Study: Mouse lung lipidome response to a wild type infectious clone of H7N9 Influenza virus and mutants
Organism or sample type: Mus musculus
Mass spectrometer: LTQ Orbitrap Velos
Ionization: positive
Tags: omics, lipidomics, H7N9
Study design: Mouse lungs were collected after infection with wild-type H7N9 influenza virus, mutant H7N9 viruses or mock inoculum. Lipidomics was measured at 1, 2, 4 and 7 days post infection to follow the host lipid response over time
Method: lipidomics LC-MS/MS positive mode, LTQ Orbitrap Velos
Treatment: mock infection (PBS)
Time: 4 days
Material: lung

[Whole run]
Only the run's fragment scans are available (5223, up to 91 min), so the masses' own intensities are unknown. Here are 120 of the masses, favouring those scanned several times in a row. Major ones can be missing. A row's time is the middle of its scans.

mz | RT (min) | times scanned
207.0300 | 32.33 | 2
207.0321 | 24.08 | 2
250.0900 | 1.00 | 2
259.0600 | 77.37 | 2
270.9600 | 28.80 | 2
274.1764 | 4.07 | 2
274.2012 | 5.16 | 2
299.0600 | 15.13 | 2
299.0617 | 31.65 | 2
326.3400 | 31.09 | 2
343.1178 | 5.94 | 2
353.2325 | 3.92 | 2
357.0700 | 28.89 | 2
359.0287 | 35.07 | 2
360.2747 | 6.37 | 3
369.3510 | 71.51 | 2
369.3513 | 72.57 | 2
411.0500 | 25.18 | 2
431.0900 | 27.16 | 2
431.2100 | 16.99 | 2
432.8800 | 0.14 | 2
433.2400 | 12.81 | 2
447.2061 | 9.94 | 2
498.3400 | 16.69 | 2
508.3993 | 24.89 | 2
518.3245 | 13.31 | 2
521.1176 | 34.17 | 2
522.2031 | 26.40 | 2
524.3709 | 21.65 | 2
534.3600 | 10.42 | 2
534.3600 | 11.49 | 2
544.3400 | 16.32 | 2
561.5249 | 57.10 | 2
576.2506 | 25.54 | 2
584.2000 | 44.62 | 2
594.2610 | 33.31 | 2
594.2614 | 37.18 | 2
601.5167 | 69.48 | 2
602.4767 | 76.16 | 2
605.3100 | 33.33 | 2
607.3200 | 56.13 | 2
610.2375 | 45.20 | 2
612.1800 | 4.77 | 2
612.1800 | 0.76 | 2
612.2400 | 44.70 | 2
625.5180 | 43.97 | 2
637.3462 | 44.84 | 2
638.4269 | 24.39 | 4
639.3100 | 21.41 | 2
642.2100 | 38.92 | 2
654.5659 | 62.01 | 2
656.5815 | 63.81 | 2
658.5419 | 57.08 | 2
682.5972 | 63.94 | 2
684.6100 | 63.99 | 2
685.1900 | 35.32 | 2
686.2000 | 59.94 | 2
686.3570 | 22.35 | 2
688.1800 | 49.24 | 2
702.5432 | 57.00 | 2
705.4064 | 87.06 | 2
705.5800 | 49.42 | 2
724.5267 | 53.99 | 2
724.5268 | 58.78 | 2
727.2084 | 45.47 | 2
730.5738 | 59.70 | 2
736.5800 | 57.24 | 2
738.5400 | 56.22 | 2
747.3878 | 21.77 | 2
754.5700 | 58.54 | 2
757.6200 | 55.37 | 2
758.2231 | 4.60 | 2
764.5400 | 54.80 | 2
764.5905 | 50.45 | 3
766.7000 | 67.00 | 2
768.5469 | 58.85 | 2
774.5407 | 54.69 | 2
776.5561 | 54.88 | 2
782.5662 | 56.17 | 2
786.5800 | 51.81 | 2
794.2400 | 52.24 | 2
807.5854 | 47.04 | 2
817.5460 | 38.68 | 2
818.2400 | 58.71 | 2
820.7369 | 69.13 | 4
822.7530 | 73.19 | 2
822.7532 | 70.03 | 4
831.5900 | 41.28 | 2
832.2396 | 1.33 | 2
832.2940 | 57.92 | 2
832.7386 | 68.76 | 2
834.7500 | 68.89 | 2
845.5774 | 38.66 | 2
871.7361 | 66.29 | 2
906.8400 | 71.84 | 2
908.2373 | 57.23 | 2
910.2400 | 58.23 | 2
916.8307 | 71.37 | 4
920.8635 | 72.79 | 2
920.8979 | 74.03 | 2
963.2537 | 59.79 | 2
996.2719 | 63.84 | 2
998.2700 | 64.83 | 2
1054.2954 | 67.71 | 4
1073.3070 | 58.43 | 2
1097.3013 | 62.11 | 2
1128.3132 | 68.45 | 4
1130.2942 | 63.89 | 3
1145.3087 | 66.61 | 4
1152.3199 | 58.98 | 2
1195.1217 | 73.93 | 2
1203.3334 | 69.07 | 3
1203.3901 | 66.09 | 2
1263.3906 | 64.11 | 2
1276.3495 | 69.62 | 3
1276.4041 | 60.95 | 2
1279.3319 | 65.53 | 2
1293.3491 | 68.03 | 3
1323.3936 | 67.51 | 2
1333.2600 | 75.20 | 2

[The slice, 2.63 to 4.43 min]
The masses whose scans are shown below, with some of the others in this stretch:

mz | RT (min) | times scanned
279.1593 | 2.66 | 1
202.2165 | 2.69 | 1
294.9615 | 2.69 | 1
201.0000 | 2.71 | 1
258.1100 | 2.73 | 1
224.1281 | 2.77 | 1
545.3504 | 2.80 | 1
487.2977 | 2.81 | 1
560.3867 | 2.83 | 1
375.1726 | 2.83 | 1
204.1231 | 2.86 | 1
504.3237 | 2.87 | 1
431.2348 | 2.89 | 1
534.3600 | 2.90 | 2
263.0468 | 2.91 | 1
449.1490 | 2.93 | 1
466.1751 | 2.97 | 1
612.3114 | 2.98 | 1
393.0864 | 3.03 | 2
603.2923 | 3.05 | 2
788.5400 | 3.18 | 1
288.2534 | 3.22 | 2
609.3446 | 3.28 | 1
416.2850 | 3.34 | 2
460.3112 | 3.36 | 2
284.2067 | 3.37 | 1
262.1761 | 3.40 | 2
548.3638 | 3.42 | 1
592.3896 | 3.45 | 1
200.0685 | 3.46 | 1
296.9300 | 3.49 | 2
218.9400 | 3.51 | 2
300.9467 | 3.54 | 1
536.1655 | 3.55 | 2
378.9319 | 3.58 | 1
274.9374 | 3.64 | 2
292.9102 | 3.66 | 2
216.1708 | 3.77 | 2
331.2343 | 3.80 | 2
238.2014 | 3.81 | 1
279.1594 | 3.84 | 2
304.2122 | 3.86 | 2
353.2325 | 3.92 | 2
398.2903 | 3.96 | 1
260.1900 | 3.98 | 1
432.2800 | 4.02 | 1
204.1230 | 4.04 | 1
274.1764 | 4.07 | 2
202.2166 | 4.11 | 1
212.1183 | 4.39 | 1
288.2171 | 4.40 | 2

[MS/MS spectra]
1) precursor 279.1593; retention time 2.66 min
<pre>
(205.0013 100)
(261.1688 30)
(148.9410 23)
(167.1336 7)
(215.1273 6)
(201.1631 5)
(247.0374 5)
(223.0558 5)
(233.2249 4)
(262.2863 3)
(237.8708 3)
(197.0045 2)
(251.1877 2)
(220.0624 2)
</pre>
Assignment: Ion formula probably C16H23O4+. A better scan would help confirm this. Some main peaks are unassigned, so the spectrum may be mixed.

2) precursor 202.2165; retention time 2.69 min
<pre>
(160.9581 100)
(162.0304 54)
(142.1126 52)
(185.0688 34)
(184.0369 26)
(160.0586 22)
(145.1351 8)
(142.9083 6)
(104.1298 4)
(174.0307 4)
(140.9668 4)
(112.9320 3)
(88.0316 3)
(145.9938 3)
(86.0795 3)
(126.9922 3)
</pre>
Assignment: Ion formula probably C12H28NO+. A better scan would help confirm this. Some main peaks are unassigned, so the spectrum may be mixed.

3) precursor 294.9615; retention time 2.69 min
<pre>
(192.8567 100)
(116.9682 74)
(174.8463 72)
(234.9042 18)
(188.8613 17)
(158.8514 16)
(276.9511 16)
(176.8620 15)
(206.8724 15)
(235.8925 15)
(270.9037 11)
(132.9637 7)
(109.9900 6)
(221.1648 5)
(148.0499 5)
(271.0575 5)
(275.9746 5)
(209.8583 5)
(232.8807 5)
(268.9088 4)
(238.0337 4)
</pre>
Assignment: Reads as inorganic or metal-containing ion. Confidence 0.80.

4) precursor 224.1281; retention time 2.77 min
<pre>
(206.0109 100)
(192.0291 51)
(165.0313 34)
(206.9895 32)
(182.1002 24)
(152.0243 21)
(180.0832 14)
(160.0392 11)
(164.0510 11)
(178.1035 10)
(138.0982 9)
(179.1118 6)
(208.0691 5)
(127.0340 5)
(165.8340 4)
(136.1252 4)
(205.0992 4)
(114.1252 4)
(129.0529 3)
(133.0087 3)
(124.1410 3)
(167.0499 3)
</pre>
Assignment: Ion formula probably C12H18NO3+. A better scan would help confirm this. Some main peaks are unassigned, so the spectrum may be mixed.

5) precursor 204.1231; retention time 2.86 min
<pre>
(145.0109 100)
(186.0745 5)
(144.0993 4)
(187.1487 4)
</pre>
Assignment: Ion formula probably C9H18NO4+. Some main peaks are unassigned, so the spectrum may be mixed.

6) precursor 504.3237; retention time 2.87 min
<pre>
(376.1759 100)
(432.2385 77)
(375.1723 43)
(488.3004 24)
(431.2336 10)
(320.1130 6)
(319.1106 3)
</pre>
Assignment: Ion formula probably C29H47NO4P+. Another ion of the same compound would help confirm this.

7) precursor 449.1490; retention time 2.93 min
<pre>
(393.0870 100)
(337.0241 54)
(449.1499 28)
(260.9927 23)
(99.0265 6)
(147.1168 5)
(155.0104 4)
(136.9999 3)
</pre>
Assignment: C19H31O8P2+; most likely C19H30O8P2 as [M+H]+. No structure assigned. Confidence 0.71.
Assigned peaks: 449.1499 = C19H31O8P2+ (precursor) | 393.0870 = C15H23O8P2+ (C4H8 lost) | 337.0241 = C11H15O8P2+ | 260.9927 = C5H11O8P2+ | 155.0104 = C3H8O5P+ | 147.1168 = C11H15+
Structure candidates for C19H30O8P2 [M+H]+, most likely first: 0.51 CC(C)(C)c1ccc(OP2(=O)OCC3(COP(=O)(O)OC3)CO2)c(C(C)(C)C)c1 | 0.49 none of these

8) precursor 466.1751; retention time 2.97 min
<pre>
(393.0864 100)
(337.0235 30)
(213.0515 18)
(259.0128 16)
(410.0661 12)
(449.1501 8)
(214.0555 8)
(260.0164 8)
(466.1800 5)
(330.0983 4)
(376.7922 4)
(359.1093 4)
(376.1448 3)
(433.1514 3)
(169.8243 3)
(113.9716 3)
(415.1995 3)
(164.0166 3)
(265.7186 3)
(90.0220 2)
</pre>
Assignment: Comes out with scan 7, and together they fit one molecule, C19H30O8P2, as [M+H]+ there and [M+NH4]+ here. So this ion is probably C19H34NO8P2+.
Assigned peaks: 466.1800 = C19H34NO8P2+ (precursor) | 449.1501 = C19H31O8P2+ (NH3 lost) | 393.0864 = C15H23O8P2+ (C4H11N lost) | 337.0235 = C11H15O8P2+ | 259.0128 = C6H13O7P2+

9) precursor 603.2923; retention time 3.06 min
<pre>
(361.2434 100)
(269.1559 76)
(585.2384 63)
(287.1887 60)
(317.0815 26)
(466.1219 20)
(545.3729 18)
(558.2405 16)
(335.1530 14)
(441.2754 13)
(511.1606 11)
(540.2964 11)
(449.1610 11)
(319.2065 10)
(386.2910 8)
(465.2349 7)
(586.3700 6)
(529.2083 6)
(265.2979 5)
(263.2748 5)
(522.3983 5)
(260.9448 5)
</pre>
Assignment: Ion formula probably C29H48O11P+. A better scan would help confirm this.

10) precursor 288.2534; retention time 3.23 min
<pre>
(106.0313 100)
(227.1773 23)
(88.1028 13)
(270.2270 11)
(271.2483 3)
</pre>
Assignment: Ion formula probably C16H34NO3+. A better scan would help confirm this. Some main peaks are unassigned, so the spectrum may be mixed.

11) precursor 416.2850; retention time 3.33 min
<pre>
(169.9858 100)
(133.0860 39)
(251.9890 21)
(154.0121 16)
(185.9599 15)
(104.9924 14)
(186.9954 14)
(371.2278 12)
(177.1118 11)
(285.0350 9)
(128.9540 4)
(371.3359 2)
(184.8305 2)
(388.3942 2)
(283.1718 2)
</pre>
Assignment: Losses from the precursor: C2H7N to 371.2278. Small ions: 133.0860 C6H13O3+. No confident formula. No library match.

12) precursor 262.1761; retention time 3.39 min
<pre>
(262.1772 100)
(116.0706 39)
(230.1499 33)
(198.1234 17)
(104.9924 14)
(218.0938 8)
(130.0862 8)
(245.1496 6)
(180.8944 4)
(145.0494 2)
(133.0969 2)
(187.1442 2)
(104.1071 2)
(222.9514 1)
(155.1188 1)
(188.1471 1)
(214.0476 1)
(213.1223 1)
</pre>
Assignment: C11H24N3O4+; most likely C11H23N3O4 as [M+H]+. No structure assigned. Confidence 0.86. Likely class: Carboxylic acids and derivatives.
Assigned peaks: 262.1772 = C11H24N3O4+ (precursor) | 245.1496 = C11H21N2O4+ (NH3 lost) | 230.1499 = C10H20N3O3+ (CH4O lost) | 198.1234 = C9H16N3O2+ | 187.1442 = C9H19N2O2+ (C2H5NO2 lost) | 145.0494 = C6H9O4+ | 133.0969 = C5H13N2O2+ | 130.0862 = C6H12NO2+ | 116.0706 = C5H10NO2+ | 104.1071 = C5H14NO+
Structure candidates for C11H23N3O4 [M+H]+, most likely first: 0.22 COC(=O)NCCCCNCCCNC(=O)OC (in silico) | 0.78 none of these

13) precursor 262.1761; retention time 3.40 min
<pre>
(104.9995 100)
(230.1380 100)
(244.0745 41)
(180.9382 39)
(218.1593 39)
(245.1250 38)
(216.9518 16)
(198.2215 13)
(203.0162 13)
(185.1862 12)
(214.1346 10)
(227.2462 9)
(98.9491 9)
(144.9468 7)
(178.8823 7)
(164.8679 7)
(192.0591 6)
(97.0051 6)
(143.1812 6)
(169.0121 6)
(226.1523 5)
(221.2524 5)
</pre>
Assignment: Ion formula probably C11H24N3O4+. A better scan would help confirm this. Some main peaks are unassigned, so the spectrum may be mixed.

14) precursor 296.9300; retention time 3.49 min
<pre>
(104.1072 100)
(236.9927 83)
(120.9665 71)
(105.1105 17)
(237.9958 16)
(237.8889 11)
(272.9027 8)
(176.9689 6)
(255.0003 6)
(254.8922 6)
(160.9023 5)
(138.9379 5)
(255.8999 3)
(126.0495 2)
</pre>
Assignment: Reads as inorganic or metal-containing ion. A better scan would help confirm this. Confidence 0.63.

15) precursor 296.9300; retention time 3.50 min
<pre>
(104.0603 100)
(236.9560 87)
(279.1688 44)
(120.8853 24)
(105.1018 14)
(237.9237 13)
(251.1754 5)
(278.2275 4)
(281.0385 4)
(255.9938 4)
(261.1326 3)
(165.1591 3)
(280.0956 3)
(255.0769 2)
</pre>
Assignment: Reads as inorganic or metal-containing ion. A better scan would help confirm this. Confidence 0.60.

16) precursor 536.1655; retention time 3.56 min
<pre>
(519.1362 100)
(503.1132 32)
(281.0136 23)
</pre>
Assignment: Reads as siloxane background ion. A better scan would help confirm this. Confidence 0.93.

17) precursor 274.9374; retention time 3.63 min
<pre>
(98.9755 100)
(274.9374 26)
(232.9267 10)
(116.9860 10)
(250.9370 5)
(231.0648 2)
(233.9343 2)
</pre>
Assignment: Reads as inorganic or metal-containing ion. Confidence 0.80.

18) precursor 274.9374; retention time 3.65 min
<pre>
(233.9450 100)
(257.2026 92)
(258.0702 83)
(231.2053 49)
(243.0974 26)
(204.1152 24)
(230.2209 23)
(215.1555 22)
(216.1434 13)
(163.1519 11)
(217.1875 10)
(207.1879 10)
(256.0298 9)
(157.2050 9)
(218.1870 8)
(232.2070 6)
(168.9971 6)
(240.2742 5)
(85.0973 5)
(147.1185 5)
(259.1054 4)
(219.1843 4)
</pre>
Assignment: Reads as inorganic or metal-containing ion. A better scan would help confirm this. Confidence 0.78.

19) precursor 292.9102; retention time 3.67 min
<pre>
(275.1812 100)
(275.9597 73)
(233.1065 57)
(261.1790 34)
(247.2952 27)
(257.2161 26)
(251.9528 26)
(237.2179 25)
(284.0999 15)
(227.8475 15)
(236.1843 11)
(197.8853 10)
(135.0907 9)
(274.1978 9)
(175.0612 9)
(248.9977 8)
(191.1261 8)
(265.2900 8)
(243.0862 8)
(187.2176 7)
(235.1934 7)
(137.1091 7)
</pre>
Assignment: Reads as inorganic or metal-containing ion. A better scan would help confirm this. Confidence 0.78.

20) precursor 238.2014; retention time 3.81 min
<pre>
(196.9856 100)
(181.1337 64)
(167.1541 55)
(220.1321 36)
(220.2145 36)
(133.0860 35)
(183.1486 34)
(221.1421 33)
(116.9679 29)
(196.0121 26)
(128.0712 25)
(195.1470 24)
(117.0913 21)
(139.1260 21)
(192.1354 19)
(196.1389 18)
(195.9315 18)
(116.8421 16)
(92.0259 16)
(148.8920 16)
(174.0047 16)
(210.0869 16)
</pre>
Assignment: Small ions: 167.1541 C10H19N2+. No confident formula. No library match.

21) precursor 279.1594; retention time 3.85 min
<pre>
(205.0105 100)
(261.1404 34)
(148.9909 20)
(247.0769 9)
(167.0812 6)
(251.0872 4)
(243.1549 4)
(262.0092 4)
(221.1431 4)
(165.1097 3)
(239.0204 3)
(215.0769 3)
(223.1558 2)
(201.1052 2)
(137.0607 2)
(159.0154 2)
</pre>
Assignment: Ion formula probably C16H23O4+. A better scan would help confirm this. Some main peaks are unassigned, so the spectrum may be mixed.

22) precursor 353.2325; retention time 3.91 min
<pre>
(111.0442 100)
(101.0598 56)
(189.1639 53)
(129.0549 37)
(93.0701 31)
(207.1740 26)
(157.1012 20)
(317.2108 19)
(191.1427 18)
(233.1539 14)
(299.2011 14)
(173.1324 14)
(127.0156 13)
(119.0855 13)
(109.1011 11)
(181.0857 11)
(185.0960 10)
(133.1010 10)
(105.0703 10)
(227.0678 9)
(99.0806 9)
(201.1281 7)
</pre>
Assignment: Ion formula probably C20H33O5+. Confidence 0.69.
Assigned peaks: 317.2108 = C20H29O3+ (2 H2O lost) | 299.2011 = C20H27O2+ (3 H2O lost) | 233.1539 = C15H21O2+ | 207.1740 = C14H23O+ | 191.1427 = C13H19O+ | 189.1639 = C14H21+ | 185.0960 = C13H13O+ | 181.0857 = C10H13O3+ | 173.1324 = C13H17+ | 157.1012 = C12H13+ | 133.1010 = C10H13+ | 129.0549 = C6H9O3+ | 119.0855 = C9H11+ | 111.0442 = C6H7O2+ | 109.1011 = C8H13+ | 105.0703 = C8H9+ | 101.0598 = C5H9O2+ | 99.0806 = C6H11O+ | 93.0701 = C7H9+

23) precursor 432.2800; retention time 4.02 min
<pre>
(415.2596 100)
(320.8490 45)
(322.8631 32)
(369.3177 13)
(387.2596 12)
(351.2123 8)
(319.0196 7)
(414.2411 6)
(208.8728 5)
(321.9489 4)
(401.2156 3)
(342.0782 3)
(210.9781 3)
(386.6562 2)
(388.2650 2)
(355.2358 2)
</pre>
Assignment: Ion formula probably C18H42NO10+. A better scan would help confirm this.

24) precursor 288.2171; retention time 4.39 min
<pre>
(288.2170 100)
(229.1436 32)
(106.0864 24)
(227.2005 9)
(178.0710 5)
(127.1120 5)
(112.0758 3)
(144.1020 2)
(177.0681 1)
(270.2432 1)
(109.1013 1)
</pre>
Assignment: Ion formula C15H30NO4+; adduct and structure open. Confidence 1.00.
Assigned peaks: 288.2170 = C15H30NO4+ (precursor) | 229.1436 = C12H21O4+ (C3H9N lost) | 227.2005 = C14H27O2+ (CH3NO2 lost) | 144.1020 = C7H14NO2+ | 127.1120 = C8H15O+ | 112.0758 = C6H10NO+ | 106.0864 = C4H12NO2+

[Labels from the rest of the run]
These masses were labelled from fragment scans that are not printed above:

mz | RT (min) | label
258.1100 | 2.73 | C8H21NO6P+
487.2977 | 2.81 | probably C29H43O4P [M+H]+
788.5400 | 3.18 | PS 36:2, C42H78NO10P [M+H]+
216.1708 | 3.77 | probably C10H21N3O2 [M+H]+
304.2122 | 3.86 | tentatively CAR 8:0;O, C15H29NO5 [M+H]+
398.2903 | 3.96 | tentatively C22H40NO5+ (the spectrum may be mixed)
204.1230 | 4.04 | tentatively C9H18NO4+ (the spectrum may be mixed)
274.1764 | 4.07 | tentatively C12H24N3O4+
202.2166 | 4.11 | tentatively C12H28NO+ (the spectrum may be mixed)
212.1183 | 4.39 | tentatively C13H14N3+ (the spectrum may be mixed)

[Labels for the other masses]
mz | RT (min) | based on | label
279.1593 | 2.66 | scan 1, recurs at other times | tentatively C16H23O4+ (the spectrum may be mixed) (perhaps background, or a peak's tail)
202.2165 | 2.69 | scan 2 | tentatively C12H28NO+ (the spectrum may be mixed)
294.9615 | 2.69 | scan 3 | probably an inorganic or metal-containing ion
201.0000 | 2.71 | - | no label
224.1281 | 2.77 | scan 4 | tentatively C12H18NO3+ (the spectrum may be mixed)
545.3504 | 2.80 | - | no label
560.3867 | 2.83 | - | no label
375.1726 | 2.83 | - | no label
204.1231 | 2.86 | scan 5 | tentatively C9H18NO4+ (the spectrum may be mixed)
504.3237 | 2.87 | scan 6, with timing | probably [M+NH4]+ of the molecule that gives 487.2977 (C29H43O4P)
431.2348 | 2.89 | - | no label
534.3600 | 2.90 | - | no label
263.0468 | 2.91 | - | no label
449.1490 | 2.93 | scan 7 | probably C19H30O8P2 [M+H]+
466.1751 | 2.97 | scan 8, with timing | probably [M+NH4]+ of the molecule that gives 449.1490 (C19H30O8P2)
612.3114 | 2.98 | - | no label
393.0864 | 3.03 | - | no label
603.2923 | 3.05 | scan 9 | tentatively C29H48O11P+
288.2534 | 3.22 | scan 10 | tentatively C16H34NO3+ (the spectrum may be mixed)
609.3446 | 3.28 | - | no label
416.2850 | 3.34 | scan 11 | no label
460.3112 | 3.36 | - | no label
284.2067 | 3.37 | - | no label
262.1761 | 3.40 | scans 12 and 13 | probably C11H23N3O4 [M+H]+
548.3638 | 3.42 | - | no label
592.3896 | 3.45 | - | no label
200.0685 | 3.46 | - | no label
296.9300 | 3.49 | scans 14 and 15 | probably an inorganic or metal-containing ion
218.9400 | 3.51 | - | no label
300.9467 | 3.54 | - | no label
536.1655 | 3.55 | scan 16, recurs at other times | probably a siloxane background ion (perhaps background, or a peak's tail)
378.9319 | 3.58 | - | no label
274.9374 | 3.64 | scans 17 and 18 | probably an inorganic or metal-containing ion
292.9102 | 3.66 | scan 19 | probably an inorganic or metal-containing ion
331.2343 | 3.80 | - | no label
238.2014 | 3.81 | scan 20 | no label
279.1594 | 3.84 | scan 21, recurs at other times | tentatively C16H23O4+ (the spectrum may be mixed) (perhaps background, or a peak's tail)
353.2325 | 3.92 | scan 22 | tentatively C20H33O5+
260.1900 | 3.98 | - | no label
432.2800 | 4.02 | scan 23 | tentatively C18H42NO10+
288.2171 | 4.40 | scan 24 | C15H30NO4+

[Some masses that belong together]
- At 2.81 min, 2 masses probably come from one molecule, C29H43O4P: 487.2977 [M+H]+ and 504.3237 [M+NH4]+.
- At 2.93 min, 2 masses probably come from one molecule, C19H30O8P2: 449.1490 [M+H]+ and 466.1751 [M+NH4]+.